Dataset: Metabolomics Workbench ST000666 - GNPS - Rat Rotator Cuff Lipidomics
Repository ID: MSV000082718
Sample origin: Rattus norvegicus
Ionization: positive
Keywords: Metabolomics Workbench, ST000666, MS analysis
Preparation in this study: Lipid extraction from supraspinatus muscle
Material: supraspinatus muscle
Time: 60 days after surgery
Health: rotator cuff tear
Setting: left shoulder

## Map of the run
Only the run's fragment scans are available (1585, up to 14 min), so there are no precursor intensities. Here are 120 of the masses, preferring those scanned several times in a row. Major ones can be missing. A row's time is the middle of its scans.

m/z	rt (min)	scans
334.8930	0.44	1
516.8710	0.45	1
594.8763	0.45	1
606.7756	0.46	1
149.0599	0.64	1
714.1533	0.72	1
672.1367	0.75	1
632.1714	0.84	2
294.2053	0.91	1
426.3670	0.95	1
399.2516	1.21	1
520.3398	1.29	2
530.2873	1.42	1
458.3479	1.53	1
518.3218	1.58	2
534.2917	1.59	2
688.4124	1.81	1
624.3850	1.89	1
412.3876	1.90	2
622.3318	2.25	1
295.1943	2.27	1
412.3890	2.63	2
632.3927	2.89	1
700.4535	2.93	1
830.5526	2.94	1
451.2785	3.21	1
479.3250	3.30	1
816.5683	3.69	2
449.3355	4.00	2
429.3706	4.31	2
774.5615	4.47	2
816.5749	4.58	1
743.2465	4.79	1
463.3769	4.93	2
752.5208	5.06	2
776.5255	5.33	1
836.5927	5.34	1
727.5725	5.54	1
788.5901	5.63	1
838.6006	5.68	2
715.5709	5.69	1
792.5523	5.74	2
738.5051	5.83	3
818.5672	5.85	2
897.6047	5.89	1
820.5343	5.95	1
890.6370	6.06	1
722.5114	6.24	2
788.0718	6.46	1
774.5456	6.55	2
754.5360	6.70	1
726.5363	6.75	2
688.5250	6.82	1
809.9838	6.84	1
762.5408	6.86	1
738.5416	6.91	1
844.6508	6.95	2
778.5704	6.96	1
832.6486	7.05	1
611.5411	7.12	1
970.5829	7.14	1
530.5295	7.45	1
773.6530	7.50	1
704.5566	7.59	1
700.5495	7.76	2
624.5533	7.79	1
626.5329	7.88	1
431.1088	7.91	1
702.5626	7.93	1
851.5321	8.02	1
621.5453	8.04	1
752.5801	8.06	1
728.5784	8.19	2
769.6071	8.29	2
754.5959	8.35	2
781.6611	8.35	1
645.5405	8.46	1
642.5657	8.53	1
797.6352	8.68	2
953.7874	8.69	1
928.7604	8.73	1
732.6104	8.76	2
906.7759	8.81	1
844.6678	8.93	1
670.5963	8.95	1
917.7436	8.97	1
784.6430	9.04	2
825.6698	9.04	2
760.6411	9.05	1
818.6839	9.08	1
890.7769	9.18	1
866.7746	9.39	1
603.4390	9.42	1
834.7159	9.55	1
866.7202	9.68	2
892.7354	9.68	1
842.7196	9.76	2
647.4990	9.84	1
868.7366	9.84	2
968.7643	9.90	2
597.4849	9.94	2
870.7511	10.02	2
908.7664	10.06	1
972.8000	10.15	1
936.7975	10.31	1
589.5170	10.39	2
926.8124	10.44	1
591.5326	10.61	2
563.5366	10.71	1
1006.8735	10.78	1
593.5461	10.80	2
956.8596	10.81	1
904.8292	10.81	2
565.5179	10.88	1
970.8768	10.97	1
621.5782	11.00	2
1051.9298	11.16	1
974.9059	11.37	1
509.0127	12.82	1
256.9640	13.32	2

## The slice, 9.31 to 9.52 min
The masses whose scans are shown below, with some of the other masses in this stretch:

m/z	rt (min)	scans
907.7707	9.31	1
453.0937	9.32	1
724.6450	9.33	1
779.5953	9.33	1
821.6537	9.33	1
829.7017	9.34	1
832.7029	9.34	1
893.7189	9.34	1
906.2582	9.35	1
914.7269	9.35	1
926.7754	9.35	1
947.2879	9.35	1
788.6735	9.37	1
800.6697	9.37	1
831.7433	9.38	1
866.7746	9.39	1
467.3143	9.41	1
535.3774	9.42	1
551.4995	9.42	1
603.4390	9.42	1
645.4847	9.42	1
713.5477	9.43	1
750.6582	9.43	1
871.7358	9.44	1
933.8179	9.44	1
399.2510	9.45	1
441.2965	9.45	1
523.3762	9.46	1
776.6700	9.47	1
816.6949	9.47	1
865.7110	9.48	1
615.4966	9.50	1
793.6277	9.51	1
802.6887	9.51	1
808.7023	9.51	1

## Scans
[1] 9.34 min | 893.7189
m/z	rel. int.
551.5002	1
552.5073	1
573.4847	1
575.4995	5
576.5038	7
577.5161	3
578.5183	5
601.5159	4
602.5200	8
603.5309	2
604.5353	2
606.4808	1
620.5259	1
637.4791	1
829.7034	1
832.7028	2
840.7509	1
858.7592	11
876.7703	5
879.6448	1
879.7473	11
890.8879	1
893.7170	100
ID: The ion is C55H98NaO7+. Another ion of the same compound would help confirm this.

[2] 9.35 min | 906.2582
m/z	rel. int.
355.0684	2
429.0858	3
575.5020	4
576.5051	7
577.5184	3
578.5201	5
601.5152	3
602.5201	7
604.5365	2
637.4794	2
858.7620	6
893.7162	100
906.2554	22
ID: Likely siloxane background ion. This scan alone may not settle the call.

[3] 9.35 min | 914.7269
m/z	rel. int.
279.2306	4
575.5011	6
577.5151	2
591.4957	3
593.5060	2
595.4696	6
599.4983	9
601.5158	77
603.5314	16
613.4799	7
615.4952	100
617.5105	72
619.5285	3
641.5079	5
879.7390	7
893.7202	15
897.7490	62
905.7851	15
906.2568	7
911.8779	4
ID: Ion formula probably C59H96NO6+.
Annotated peaks:
  617.5105 = C39H69O5+
  615.4952 = C39H67O5+
  613.4799 = C39H65O5+
  603.5314 = C39H71O4+
  601.5158 = C39H69O4+
  595.4696 = C39H63O4+
  575.5011 = C37H67O4+

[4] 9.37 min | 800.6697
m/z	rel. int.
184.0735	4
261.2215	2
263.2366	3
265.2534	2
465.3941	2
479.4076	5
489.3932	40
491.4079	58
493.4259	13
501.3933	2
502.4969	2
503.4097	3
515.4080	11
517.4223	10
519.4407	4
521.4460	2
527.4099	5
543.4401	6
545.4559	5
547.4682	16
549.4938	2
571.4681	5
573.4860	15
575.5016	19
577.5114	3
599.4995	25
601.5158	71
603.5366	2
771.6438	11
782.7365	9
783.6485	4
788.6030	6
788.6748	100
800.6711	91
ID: Ion formula probably C50H90NO6+. Likely class: Glycerolipids.
Annotated peaks:
  800.6711 = C50H90NO6+ precursor
  783.6485 = C50H87O6+ (NH3 lost)
  601.5158 = C39H69O4+
  599.4995 = C39H67O4+
  575.5016 = C37H67O4+
  573.4860 = C37H65O4+
  545.4559 = C35H61O4+
  543.4401 = C35H59O4+
  527.4099 = C34H55O4+
  519.4407 = C33H59O4+
  517.4223 = C33H57O4+
  515.4080 = C33H55O4+
  493.4259 = C31H57O4+
  491.4079 = C31H55O4+
  489.3932 = C31H53O4+
  479.4076 = C30H55O4+

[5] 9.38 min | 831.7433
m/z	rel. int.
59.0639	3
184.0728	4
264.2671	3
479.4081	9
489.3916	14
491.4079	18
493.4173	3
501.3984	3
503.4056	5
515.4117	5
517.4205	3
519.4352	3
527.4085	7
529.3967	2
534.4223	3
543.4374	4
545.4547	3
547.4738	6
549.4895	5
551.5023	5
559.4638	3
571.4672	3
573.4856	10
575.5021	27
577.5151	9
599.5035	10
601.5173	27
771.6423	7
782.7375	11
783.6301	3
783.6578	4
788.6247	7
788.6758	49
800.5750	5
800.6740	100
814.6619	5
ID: Ion formula probably C53H99O6+.

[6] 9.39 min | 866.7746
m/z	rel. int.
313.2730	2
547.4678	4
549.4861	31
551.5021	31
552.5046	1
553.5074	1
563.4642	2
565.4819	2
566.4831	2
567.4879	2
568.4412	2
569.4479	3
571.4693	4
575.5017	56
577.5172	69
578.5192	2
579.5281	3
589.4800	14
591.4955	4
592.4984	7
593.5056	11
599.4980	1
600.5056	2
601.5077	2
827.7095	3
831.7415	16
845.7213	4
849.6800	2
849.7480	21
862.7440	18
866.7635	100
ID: Likely formula C53H100O7 ([M+NH4]+, ion C53H104NO7+). Likely class: Glycerolipids.
Annotated peaks:
  831.7415 = C53H99O6+ (H2O + NH3 lost)
  593.5056 = C36H67NO5+•
  577.5172 = C37H69O4+
  551.5021 = C35H67O4+
  549.4861 = C35H65O4+

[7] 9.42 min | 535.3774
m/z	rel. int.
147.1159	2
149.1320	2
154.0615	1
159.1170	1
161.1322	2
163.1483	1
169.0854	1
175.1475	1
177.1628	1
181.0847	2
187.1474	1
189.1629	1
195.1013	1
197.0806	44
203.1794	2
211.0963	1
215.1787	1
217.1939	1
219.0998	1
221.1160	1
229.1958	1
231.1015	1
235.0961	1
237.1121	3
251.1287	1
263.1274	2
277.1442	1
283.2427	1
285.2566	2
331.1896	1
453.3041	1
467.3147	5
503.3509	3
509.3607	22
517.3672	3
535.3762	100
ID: Ranked ion formulas (unconfirmed): C35H51O4+, score 0.83. Under C35H51O4+: fragments: 517.3672 C35H49O3+, 509.3607 C33H49O4+, 503.3509 C34H47O3+, 467.3147 C30H43O4+, 263.1274 C15H19O4+, 237.1121 C13H17O4+, 197.0806 C10H13O4+, 181.0847 C10H13O3+. Neutral losses: C5H8 to 467.3147.

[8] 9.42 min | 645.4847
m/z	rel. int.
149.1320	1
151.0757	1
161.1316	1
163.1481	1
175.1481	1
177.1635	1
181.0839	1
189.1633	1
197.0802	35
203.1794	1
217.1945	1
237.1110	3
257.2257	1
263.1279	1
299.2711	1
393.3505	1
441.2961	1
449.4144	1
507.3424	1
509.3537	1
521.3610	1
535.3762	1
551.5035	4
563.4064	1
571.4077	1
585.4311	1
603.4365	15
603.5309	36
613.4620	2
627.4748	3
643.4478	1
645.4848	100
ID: Ion formula probably C43H65O4+.

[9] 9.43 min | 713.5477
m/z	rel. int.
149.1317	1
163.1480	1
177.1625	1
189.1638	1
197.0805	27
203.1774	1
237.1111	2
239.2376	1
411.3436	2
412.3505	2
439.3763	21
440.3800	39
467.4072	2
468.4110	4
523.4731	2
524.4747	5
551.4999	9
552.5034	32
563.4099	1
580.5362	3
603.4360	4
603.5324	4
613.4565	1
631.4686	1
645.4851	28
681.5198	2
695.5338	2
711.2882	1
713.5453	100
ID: Ion formula probably C48H73O4+. This scan alone may not settle the call.

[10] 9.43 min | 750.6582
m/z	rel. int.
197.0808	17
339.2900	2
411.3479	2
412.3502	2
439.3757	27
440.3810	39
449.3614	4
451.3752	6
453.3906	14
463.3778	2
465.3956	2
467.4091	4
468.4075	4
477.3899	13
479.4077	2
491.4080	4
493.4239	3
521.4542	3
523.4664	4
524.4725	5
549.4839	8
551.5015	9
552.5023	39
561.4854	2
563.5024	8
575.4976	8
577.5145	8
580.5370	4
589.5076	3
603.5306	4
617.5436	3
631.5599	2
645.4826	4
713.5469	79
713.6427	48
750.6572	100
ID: Ion formula probably C46H88NO6+. This scan alone may not settle the call.

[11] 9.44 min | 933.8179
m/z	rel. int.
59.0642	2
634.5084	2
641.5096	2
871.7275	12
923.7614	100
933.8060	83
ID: Ion formula probably C57H109N2O7+. Another ion of the same compound would help confirm this. Much of the strong signal is not assigned to this ion.

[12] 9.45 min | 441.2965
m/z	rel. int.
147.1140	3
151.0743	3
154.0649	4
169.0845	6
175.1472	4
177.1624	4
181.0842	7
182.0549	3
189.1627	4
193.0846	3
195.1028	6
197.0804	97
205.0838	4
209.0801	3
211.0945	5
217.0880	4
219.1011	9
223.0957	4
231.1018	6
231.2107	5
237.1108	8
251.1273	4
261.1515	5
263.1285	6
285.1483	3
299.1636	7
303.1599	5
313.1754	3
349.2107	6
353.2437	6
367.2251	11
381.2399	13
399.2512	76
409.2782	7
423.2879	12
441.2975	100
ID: Ion formula probably C28H41O4+. This scan alone may not settle the call.
Annotated peaks:
  441.2975 = C28H41O4+ precursor
  423.2879 = C28H39O3+ (H2O lost)
  399.2512 = C25H35O4+ (C3H6 lost)
  381.2399 = C25H33O3+ (C3H8O lost)
  367.2251 = C24H31O3+ (C4H10O lost)
  303.1599 = C18H23O4+
  299.1636 = C19H23O3+
  263.1285 = C15H19O4+
  251.1273 = C14H19O4+
  237.1108 = C13H17O4+
  231.2107 = C17H27+
  231.1018 = C14H15O3+
  223.0957 = C12H15O4+
  219.1011 = C13H15O3+
  197.0804 = C10H13O4+
  195.1028 = C11H15O3+
  189.1627 = C14H21+
  175.1472 = C13H19+

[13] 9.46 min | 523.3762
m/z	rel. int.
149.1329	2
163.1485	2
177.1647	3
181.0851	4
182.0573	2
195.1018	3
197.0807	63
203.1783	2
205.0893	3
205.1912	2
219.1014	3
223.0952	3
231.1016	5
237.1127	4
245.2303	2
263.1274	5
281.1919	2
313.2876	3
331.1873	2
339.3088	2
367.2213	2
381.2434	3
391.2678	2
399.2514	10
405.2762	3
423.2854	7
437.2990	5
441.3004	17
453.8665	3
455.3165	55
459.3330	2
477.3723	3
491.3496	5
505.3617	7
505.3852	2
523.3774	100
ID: Ranked ion formulas (unconfirmed): C34H51O4+, score 0.73; C29H51N2O6+, score 0.23. Top candidate: [M+H]+ of C34H50O4. Under C34H51O4+: fragments: 491.3496 C33H47O3+, 477.3723 C33H49O2+, 455.3165 C29H43O4+, 441.3004 C28H41O4+, 405.2762 C28H37O2+, 399.2514 C25H35O4+, 381.2434 C25H33O3+, 313.2876 C23H37+, 263.1274 C15H19O4+, 237.1127 C13H17O4+, 231.1016 C14H15O3+, 223.0952 C12H15O4+, 219.1014 C13H15O3+, 197.0807 C10H13O4+, 195.1018 C11H15O3+, 181.0851 C10H13O3+, 177.1647 C13H21+. Neutral losses: C5H8 to 455.3165.

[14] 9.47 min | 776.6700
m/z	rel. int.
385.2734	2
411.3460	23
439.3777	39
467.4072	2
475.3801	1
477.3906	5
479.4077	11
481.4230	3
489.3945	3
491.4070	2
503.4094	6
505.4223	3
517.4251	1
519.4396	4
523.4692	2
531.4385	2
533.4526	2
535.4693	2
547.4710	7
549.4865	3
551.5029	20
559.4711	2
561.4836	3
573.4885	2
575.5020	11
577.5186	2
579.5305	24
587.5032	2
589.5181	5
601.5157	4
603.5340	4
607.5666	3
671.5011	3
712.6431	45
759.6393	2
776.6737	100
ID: Ion formula probably C48H90NO6+.
Annotated peaks:
  776.6737 = C48H90NO6+ precursor
  712.6431 = C43H86NO6+ (C5H4 lost)
  607.5666 = C39H75O4+
  603.5340 = C39H71O4+
  601.5157 = C39H69O4+
  589.5181 = C38H69O4+
  575.5020 = C37H67O4+
  559.4711 = C36H63O4+
  551.5029 = C35H67O4+
  549.4865 = C35H65O4+
  547.4710 = C35H63O4+
  531.4385 = C34H59O4+
  519.4396 = C33H59O4+
  505.4223 = C32H57O4+
  503.4094 = C32H55O4+
  491.4070 = C31H55O4+
  489.3945 = C31H53O4+
  481.4230 = C30H57O4+
  479.4077 = C30H55O4+
  477.3906 = C30H53O4+
  439.3777 = C27H51O4+
  411.3460 = C25H47O4+

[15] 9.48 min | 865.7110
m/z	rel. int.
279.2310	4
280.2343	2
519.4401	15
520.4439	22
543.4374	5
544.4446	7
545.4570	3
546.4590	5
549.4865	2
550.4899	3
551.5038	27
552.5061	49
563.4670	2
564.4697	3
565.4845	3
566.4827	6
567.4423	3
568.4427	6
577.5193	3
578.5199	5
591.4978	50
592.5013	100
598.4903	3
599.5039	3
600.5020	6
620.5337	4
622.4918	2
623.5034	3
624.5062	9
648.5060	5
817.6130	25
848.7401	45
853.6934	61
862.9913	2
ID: Ion formula probably C55H94NO6+. What was isolated is the M+1 isotope of that ion.

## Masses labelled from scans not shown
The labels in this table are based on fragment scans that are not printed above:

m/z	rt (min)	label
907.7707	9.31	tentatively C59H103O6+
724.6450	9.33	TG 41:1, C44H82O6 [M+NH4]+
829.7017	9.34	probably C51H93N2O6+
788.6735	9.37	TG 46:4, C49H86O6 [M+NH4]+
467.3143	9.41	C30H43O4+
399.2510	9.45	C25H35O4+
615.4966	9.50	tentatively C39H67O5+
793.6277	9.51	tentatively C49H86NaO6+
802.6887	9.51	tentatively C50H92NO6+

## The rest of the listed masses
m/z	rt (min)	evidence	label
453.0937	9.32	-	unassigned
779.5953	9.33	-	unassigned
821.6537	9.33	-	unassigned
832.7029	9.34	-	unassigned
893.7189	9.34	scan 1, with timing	probably C55H98NaO7+, though it may just be [M+2Na-H]+ of the molecule that gives 866.7746 (C53H100O7)
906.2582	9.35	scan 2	probably a siloxane background ion
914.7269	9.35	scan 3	tentatively C59H96NO6+
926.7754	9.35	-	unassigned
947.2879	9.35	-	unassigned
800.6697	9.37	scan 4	tentatively C50H90NO6+
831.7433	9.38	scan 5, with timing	probably [M+H-H2O]+ of the molecule that gives 866.7746 (C53H100O7)
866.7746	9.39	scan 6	probably C53H100O7 [M+NH4]+
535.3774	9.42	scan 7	unassigned
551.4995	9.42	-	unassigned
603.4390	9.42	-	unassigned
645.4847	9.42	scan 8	tentatively C43H65O4+
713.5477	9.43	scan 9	tentatively C48H73O4+
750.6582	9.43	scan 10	tentatively C46H88NO6+
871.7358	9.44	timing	probably [M+Na]+ of the molecule that gives 866.7746 (C53H100O7)
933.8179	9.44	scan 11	tentatively C57H109N2O7+ (the spectrum may be mixed)
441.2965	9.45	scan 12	tentatively C28H41O4+
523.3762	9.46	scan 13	unassigned
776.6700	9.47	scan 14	tentatively C48H90NO6+
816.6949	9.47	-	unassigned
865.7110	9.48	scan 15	perhaps an isotope peak of C55H94NO6+
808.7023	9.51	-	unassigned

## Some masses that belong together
- At 9.39 min, 3 masses probably come from one molecule, C53H100O7: 866.7746 [M+NH4]+, 871.7358 [M+Na]+ and 831.7433 [M+H-H2O]+.